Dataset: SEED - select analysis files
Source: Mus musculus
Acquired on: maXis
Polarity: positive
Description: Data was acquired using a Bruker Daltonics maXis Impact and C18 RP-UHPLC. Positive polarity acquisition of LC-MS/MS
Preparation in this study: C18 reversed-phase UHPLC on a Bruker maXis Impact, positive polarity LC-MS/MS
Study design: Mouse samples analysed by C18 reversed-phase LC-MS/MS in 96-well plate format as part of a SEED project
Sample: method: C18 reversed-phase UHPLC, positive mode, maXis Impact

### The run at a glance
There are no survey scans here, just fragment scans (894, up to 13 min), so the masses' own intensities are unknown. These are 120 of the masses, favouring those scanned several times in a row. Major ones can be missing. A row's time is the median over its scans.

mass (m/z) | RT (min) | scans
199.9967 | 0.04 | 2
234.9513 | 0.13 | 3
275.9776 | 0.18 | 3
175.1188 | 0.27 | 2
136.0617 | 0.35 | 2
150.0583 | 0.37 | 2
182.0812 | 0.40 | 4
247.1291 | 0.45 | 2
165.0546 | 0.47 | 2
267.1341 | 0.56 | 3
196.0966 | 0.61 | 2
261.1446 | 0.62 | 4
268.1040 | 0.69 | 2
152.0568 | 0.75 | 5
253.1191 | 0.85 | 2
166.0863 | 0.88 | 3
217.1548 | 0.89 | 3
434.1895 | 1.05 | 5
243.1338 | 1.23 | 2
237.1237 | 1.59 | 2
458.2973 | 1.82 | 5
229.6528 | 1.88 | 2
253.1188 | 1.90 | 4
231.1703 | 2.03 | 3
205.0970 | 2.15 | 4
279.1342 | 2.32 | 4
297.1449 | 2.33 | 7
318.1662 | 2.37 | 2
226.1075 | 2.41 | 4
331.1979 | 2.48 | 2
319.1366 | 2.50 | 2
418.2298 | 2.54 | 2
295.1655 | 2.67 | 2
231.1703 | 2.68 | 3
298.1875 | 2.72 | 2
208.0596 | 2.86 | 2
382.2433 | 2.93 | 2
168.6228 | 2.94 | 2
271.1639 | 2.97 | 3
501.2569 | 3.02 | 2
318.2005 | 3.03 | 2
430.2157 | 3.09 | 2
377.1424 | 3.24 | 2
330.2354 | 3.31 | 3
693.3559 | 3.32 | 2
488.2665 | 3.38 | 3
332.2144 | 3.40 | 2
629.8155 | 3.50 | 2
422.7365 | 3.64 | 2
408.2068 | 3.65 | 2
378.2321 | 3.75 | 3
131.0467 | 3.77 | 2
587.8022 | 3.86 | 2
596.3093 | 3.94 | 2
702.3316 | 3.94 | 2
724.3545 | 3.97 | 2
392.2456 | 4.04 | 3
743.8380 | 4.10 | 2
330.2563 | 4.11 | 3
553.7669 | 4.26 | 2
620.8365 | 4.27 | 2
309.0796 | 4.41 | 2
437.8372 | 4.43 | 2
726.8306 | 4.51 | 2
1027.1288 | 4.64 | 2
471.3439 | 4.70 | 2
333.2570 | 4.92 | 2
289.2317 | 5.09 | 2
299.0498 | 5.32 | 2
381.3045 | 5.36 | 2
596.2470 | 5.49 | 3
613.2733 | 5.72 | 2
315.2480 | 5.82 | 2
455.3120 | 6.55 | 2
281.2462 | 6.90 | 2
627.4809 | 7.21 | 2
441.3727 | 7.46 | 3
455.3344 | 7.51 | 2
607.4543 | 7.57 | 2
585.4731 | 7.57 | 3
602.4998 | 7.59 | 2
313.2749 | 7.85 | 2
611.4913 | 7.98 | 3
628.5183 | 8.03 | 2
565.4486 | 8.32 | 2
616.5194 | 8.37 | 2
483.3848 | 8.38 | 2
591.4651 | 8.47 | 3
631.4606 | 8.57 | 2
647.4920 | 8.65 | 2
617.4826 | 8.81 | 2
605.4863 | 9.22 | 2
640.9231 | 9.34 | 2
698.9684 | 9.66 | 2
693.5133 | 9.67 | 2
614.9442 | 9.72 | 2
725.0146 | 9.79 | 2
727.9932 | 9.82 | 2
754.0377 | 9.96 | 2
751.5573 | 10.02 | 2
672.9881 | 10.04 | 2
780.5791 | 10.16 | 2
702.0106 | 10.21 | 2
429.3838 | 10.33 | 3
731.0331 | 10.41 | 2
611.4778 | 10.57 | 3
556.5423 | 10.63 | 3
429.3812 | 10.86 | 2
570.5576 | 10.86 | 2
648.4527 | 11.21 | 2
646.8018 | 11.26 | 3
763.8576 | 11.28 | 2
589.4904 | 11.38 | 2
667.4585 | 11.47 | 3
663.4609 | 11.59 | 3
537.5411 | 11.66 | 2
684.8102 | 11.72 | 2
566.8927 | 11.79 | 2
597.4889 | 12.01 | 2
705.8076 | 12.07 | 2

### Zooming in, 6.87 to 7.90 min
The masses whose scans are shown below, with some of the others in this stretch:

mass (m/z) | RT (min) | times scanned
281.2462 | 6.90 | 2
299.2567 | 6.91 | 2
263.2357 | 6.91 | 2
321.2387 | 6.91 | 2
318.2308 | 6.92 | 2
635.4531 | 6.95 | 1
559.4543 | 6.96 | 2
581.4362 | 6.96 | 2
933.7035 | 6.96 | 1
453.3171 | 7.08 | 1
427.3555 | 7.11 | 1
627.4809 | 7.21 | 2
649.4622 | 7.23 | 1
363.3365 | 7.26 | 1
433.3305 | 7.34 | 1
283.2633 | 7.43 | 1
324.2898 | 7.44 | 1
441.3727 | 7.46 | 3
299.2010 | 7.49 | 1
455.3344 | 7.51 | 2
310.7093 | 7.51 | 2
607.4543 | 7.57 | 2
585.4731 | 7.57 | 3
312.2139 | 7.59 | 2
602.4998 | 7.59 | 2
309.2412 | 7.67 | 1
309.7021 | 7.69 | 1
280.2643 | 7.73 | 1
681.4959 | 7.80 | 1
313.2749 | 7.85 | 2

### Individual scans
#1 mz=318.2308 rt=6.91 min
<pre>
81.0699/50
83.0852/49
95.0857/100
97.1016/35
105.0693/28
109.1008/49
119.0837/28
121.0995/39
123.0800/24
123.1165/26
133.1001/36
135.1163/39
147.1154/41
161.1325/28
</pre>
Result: Small ions: 123.1165 C9H15+, 109.1008 C8H13+, 105.0693 C8H9+, 97.1016 C7H13+, 95.0857 C7H11+, 83.0852 C6H11+, 81.0699 C6H9+.

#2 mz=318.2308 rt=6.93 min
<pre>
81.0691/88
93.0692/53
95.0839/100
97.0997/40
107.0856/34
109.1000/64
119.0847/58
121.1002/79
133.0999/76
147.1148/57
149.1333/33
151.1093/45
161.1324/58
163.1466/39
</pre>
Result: Small ions: 107.0856 C8H11+, 97.0997 C7H13+.

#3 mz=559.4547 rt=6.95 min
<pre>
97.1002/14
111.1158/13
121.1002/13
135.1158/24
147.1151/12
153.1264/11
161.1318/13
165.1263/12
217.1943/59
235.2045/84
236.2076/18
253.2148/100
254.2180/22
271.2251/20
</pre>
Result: Ion formula probably C32H63O7+.
Chance of each structure for C32H62O7 [M+H]+: O=C(O)CCCCCCCCC(O)CCCCCCOC(=O)CCCCCCCCC(O)CCCCCCO, p=0.07; O=C(O)CCCCCCCCC(CCCCCCO)OC(=O)CCCCCCCCC(O)CCCCCCO, p=0.06; something else, p=0.87
Annotated peaks: 271.2251 C16H31O3+; 253.2148 C16H29O2+; 235.2045 C16H27O+; 217.1943 C16H25+; 165.1263 C11H17O+; 161.1318 C12H17+; 153.1264 C10H17O+; 147.1151 C11H15+; 135.1158 C10H15+; 121.1002 C9H13+; 111.1158 C8H15+; 97.1002 C7H13+

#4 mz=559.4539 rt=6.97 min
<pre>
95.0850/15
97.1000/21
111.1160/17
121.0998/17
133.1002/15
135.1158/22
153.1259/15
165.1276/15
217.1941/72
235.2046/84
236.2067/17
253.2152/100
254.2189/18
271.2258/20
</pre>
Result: Ion formula probably C32H63O7+.
Chance of each structure for C32H62O7 [M+H]+: O=C(O)CCCCCCCCC(O)CCCCCCOC(=O)CCCCCCCCC(O)CCCCCCO, p=0.07; O=C(O)CCCCCCCCC(CCCCCCO)OC(=O)CCCCCCCCC(O)CCCCCCO, p=0.06; something else, p=0.87
Annotated peaks: 271.2258 C16H31O3+; 253.2152 C16H29O2+; 235.2046 C16H27O+; 217.1941 C16H25+; 165.1276 C11H17O+; 153.1259 C10H17O+; 135.1158 C10H15+; 133.1002 C10H13+; 121.0998 C9H13+; 111.1160 C8H15+; 97.1000 C7H13+; 95.0850 C7H11+

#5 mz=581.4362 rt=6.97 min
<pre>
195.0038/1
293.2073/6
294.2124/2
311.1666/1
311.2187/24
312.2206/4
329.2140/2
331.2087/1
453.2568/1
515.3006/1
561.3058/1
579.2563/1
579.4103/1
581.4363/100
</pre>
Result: Ion C32H62NaO7+, likely [M+Na]+ of C32H62O7; structure open. Another ion of the same compound would help confirm this.
Annotated peaks: 581.4363 C32H62NaO7+ precursor; 293.2073 C16H30NaO3+

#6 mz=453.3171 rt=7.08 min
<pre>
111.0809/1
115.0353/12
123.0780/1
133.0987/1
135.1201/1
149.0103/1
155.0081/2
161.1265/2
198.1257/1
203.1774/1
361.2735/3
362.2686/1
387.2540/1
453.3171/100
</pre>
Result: Ion C24H46NaO6+, likely [M+Na]+ of C24H46O6; structure open. A better scan would help confirm this.
Annotated peaks: 453.3171 C24H46NaO6+ precursor; 361.2735 C23H37O3+; 123.0780 C6H12NaO+; 115.0353 C3H8NaO3+; 111.0809 C7H11O+

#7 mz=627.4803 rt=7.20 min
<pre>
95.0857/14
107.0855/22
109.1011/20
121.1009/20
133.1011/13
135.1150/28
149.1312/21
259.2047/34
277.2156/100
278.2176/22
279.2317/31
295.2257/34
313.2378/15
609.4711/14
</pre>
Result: Ion C36H67O8+, likely [M+H]+ of C36H66O8; structure open.
Annotated peaks: 609.4711 C36H65O7+; 313.2378 C18H33O4+; 295.2257 C18H31O3+; 279.2317 C18H31O2+; 277.2156 C18H29O2+; 259.2047 C18H27O+; 149.1312 C11H17+; 133.1011 C10H13+; 121.1009 C9H13+; 109.1011 C8H13+; 107.0855 C8H11+; 95.0857 C7H11+

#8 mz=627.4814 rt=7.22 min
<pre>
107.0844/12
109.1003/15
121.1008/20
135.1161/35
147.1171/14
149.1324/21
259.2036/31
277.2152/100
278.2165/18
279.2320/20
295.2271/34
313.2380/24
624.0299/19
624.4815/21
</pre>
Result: Ion C36H67O8+, likely [M+H]+ of C36H66O8; structure open.
Annotated peaks: 313.2380 C18H33O4+; 295.2271 C18H31O3+; 279.2320 C18H31O2+; 277.2152 C18H29O2+; 259.2036 C18H27O+; 149.1324 C11H17+; 147.1171 C11H15+; 135.1161 C10H15+; 121.1008 C9H13+; 109.1003 C8H13+; 107.0844 C8H11+

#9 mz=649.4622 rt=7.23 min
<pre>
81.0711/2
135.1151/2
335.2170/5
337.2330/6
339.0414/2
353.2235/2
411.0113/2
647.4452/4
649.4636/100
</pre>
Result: Elutes with scan 7, and together they fit one molecule, C36H66O8, as [M+H]+ there and [M+Na]+ here. The ion is then C36H66NaO8+.
Annotated peaks: 649.4636 C36H66NaO8+ precursor; 337.2330 C18H34NaO4+; 335.2170 C18H32NaO4+

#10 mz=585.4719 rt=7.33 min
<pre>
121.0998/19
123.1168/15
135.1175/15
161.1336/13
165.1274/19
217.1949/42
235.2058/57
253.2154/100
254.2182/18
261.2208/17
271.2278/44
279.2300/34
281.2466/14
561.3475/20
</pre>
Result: Ranked ion formulas (unconfirmed): C34H65O7+ 0.61. Top candidate: [M+H]+ of C34H64O7. Assuming C34H65O7+: peaks explained: 281.2466 C18H33O2+, 279.2300 C18H31O2+, 271.2278 C16H31O3+, 261.2208 C18H29O+, 253.2154 C16H29O2+, 235.2058 C16H27O+, 217.1949 C16H25+, 165.1274 C11H17O+, 135.1175 C10H15+, 123.1168 C9H15+, 121.0998 C9H13+.

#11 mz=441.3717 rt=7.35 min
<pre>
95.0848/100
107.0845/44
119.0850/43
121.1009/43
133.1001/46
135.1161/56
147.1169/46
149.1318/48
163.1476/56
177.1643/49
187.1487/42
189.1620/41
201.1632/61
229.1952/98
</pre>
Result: Putatively Soyaspongenol C (C30H48O2, [M+H]+): CC1(C)C=CC2(C)CCC3(C)C(=CCC4C5(C)CCC(O)C(C)(CO)C5CCC43C)C2C1 Stereochemistry is not determined.
Annotated peaks: 229.1952 C17H25+; 201.1632 C15H21+; 189.1620 C14H21+; 187.1487 C14H19+; 177.1643 C13H21+; 163.1476 C12H19+; 149.1318 C11H17+; 147.1169 C11H15+; 135.1161 C10H15+; 133.1001 C10H13+; 121.1009 C9H13+; 119.0850 C9H11+; 107.0845 C8H11+; 95.0848 C7H11+

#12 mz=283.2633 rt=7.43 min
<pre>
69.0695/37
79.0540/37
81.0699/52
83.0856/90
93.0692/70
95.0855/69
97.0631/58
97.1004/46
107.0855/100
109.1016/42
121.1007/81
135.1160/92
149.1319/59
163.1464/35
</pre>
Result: Ion C18H35O2+, likely [M+H]+ of C18H34O2; structure open.
Annotated peaks: 149.1319 C11H17+; 135.1160 C10H15+; 121.1007 C9H13+; 109.1016 C8H13+; 107.0855 C8H11+; 97.1004 C7H13+; 97.0631 C6H9O+; 95.0855 C7H11+; 93.0692 C7H9+; 83.0856 C6H11+; 81.0699 C6H9+; 79.0540 C6H7+; 69.0695 C5H9+

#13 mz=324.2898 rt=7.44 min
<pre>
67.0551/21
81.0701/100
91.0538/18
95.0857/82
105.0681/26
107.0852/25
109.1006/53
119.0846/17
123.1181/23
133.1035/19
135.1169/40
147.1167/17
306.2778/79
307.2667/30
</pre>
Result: Ion C20H38NO2+, likely [M+H]+ of C20H37NO2; structure open.
Annotated peaks: 306.2778 C20H36NO+; 147.1167 C11H15+; 135.1169 C10H15+; 119.0846 C9H11+; 109.1006 C8H13+; 107.0852 C8H11+; 95.0857 C7H11+; 91.0538 C7H7+; 81.0701 C6H9+; 67.0551 C5H7+

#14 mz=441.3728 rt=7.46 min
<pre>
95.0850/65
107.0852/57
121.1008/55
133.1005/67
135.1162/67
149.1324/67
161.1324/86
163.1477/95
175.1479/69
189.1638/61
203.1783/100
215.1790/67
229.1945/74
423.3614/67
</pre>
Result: Neutral formula C30H48O2 ([M+H]+); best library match Soyaspongenol C, SMILES CC1(C)C=CC2(C)CCC3(C)C(=CCC4C5(C)CCC(O)C(C)(CO)C5CCC43C)C2C1. Isomers are not excluded.
Annotated peaks: 423.3614 C30H47O+; 229.1945 C17H25+; 215.1790 C16H23+; 203.1783 C15H23+; 189.1638 C14H21+; 175.1479 C13H19+; 163.1477 C12H19+; 161.1324 C12H17+; 149.1324 C11H17+; 135.1162 C10H15+; 133.1005 C10H13+; 121.1008 C9H13+; 107.0852 C8H11+; 95.0850 C7H11+

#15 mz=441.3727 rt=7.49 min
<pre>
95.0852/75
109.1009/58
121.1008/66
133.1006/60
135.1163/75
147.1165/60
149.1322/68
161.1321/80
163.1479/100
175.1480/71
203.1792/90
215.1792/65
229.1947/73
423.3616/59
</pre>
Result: Putatively Soyaspongenol C (C30H48O2, [M+H]+): CC1(C)C=CC2(C)CCC3(C)C(=CCC4C5(C)CCC(O)C(C)(CO)C5CCC43C)C2C1.
Annotated peaks: 423.3616 C30H47O+; 229.1947 C17H25+; 215.1792 C16H23+; 203.1792 C15H23+; 175.1480 C13H19+; 163.1479 C12H19+; 161.1321 C12H17+; 149.1322 C11H17+; 147.1165 C11H15+; 135.1163 C10H15+; 133.1006 C10H13+; 121.1008 C9H13+; 109.1009 C8H13+; 95.0852 C7H11+

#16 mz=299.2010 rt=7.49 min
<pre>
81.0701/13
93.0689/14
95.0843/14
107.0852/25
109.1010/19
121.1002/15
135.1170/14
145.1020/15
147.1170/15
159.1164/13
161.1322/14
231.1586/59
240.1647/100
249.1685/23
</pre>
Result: Small ions: 161.1322 C12H17+, 159.1164 C12H15+, 147.1170 C11H15+, 145.1020 C11H13+, 135.1170 C10H15+, 109.1010 C8H13+, 107.0852 C8H11+, 81.0701 C6H9+.

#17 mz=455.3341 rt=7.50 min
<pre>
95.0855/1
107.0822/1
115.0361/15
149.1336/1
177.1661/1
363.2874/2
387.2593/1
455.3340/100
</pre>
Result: Ion C24H48NaO6+, likely [M+Na]+ of C24H48O6; structure open.
Annotated peaks: 455.3340 C24H48NaO6+ precursor; 115.0361 C3H8NaO3+

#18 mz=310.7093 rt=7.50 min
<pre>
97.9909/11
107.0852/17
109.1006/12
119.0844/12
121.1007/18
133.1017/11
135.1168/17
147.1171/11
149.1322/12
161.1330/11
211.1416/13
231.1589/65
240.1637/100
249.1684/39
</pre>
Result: Small ions: 109.1006 C8H13+, 107.0852 C8H11+.

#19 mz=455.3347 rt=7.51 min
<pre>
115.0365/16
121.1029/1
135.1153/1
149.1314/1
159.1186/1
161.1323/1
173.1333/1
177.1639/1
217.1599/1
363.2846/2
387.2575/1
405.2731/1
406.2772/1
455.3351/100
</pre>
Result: Ion C24H48NaO6+, likely [M+Na]+ of C24H48O6; structure open.
Annotated peaks: 455.3351 C24H48NaO6+ precursor; 363.2846 C21H40NaO3+; 177.1639 C13H21+; 161.1323 C12H17+; 149.1314 C11H17+; 115.0365 C3H8NaO3+

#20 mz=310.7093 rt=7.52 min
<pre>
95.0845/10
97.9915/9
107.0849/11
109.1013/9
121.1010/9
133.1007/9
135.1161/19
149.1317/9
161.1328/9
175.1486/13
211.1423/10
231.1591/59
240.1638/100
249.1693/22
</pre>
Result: Small ions: 109.1013 C8H13+.

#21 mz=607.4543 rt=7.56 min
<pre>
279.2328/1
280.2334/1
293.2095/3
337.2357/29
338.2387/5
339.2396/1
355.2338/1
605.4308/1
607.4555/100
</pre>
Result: Ion formula probably C34H64NaO7+.

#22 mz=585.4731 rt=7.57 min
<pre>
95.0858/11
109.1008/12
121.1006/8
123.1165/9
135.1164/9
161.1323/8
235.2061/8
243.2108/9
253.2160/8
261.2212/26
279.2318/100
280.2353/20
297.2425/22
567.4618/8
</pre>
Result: Ion formula probably C34H65O7+.
Annotated peaks: 567.4618 C34H63O6+; 297.2425 C18H33O3+; 279.2318 C18H31O2+; 261.2212 C18H29O+; 253.2160 C16H29O2+; 243.2108 C18H27+; 235.2061 C16H27O+; 161.1323 C12H17+; 135.1164 C10H15+; 123.1165 C9H15+; 121.1006 C9H13+; 109.1008 C8H13+; 95.0858 C7H11+

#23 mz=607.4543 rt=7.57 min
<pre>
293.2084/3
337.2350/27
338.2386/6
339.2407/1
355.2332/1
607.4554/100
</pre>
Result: Ion formula probably C34H64NaO7+.

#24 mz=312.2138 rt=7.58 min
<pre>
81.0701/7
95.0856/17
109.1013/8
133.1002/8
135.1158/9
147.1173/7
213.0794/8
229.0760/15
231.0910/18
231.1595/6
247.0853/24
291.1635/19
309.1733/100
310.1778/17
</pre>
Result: Small ions: 109.1013 C8H13+, 95.0856 C7H11+, 81.0701 C6H9+.

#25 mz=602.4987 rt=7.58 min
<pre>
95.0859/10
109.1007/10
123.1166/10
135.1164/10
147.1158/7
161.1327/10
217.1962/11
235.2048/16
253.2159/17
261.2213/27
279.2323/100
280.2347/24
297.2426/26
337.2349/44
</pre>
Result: Ion formula probably C34H68NO7+. Another ion of the same compound would help confirm this.
Annotated peaks: 297.2426 C18H33O3+; 279.2323 C18H31O2+; 261.2213 C18H29O+; 253.2159 C16H29O2+; 235.2048 C16H27O+; 217.1962 C16H25+; 161.1327 C12H17+; 147.1158 C11H15+; 135.1164 C10H15+; 123.1166 C9H15+; 109.1007 C8H13+; 95.0859 C7H11+

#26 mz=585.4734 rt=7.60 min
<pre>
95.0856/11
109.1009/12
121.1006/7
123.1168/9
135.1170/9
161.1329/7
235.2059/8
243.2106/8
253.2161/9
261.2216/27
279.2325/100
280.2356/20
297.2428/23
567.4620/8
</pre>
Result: Ion formula probably C34H65O7+.
Annotated peaks: 567.4620 C34H63O6+; 297.2428 C18H33O3+; 279.2325 C18H31O2+; 261.2216 C18H29O+; 253.2161 C16H29O2+; 243.2106 C18H27+; 235.2059 C16H27O+; 161.1329 C12H17+; 135.1170 C10H15+; 123.1168 C9H15+; 121.1006 C9H13+; 109.1009 C8H13+; 95.0856 C7H11+

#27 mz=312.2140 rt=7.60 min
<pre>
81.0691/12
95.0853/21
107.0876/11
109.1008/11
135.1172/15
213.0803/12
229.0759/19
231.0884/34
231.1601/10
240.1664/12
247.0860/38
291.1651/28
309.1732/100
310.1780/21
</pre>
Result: Small ions: 109.1008 C8H13+, 95.0853 C7H11+.

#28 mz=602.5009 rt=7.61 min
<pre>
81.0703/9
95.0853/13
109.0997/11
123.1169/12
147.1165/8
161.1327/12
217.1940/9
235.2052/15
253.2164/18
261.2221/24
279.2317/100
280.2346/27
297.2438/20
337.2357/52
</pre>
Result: Ion formula probably C34H68NO7+. Another ion of the same compound would help confirm this.
Annotated peaks: 279.2317 C18H31O2+; 261.2221 C18H29O+; 253.2164 C16H29O2+; 235.2052 C16H27O+; 217.1940 C16H25+; 161.1327 C12H17+; 147.1165 C11H15+; 123.1169 C9H15+; 109.0997 C8H13+; 95.0853 C7H11+; 81.0703 C6H9+

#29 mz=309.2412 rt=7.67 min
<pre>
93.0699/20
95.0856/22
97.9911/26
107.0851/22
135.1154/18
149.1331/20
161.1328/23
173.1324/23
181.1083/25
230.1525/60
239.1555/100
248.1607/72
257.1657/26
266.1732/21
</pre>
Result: Small ions: 161.1328 C12H17+, 149.1331 C11H17+, 107.0851 C8H11+, 95.0856 C7H11+, 93.0699 C7H9+.

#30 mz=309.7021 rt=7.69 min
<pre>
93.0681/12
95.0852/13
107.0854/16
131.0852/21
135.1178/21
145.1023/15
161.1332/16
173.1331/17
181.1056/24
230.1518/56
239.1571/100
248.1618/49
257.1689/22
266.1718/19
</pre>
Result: Small ions: 107.0854 C8H11+, 95.0852 C7H11+.

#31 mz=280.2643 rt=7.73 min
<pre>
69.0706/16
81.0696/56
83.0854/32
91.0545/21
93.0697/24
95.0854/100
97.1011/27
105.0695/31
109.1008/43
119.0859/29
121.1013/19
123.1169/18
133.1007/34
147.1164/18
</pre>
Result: Likely the lipid FA 18:2 amide (C18H33NO, [M+H]+).
Annotated peaks: 147.1164 C11H15+; 133.1007 C10H13+; 123.1169 C9H15+; 121.1013 C9H13+; 119.0859 C9H11+; 109.1008 C8H13+; 105.0695 C8H9+; 97.1011 C7H13+; 95.0854 C7H11+; 93.0697 C7H9+; 91.0545 C7H7+; 83.0854 C6H11+; 81.0696 C6H9+; 69.0706 C5H9+

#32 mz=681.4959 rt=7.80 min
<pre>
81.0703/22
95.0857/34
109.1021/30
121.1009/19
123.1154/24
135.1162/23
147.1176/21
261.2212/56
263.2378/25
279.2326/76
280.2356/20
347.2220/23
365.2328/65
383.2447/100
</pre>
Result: Small ions: 147.1176 C11H15+, 135.1162 C10H15+, 121.1009 C9H13+, 109.1021 C8H13+, 95.0857 C7H11+, 81.0703 C6H9+. Ranked ion formulas (unconfirmed): C39H69O9+ 0.28.

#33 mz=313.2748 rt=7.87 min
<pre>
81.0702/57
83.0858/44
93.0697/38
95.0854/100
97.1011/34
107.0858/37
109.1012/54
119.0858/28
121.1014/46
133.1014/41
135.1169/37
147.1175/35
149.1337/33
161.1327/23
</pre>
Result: Ion C19H37O3+, likely [M+H]+ of C19H36O3; structure open.
Annotated peaks: 161.1327 C12H17+; 147.1175 C11H15+; 135.1169 C10H15+; 133.1014 C10H13+; 121.1014 C9H13+; 119.0858 C9H11+; 109.1012 C8H13+; 107.0858 C8H11+; 97.1011 C7H13+; 95.0854 C7H11+; 93.0697 C7H9+; 83.0858 C6H11+; 81.0702 C6H9+

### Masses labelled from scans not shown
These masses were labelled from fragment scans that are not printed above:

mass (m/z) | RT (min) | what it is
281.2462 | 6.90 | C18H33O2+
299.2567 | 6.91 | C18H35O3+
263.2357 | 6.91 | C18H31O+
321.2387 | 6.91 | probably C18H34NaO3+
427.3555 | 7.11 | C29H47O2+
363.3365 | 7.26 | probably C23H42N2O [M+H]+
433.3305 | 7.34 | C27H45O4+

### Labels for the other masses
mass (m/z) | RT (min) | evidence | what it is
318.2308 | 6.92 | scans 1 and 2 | no label
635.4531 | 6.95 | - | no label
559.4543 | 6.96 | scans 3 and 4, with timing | probably [M+H]+ of the molecule that gives 581.4362 (C32H62O7)
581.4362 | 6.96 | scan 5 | probably C32H62O7 [M+Na]+
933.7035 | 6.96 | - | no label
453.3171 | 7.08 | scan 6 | probably C24H46O6 [M+Na]+
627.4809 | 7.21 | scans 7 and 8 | probably C36H66O8 [M+H]+
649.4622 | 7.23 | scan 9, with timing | probably [M+Na]+ of the molecule that gives 627.4809 (C36H66O8)
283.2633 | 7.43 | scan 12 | probably C18H34O2 [M+H]+
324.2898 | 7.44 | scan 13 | probably C20H37NO2 [M+H]+
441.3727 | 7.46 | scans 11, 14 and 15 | putatively Soyaspongenol C, C30H48O2 [M+H]+
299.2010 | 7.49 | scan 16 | no label
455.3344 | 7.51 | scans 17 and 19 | probably C24H48O6 [M+Na]+
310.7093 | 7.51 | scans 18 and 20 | no label
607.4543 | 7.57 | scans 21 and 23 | tentatively C34H64NaO7+
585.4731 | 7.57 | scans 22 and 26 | tentatively C34H65O7+
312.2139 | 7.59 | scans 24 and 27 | no label
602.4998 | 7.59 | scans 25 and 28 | tentatively C34H68NO7+
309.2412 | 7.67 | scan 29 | no label
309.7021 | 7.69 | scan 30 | no label
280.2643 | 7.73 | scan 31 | likely FA 18:2 amide, C18H33NO [M+H]+
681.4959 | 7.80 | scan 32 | no label
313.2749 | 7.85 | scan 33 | probably C19H36O3 [M+H]+

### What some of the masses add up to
- At 6.96 min, 2 masses probably come from one molecule, C32H62O7: 581.4362 [M+Na]+ and 559.4543 [M+H]+.
- At 7.21 min, 2 masses probably come from one molecule, C36H66O8: 627.4809 [M+H]+ and 649.4622 [M+Na]+.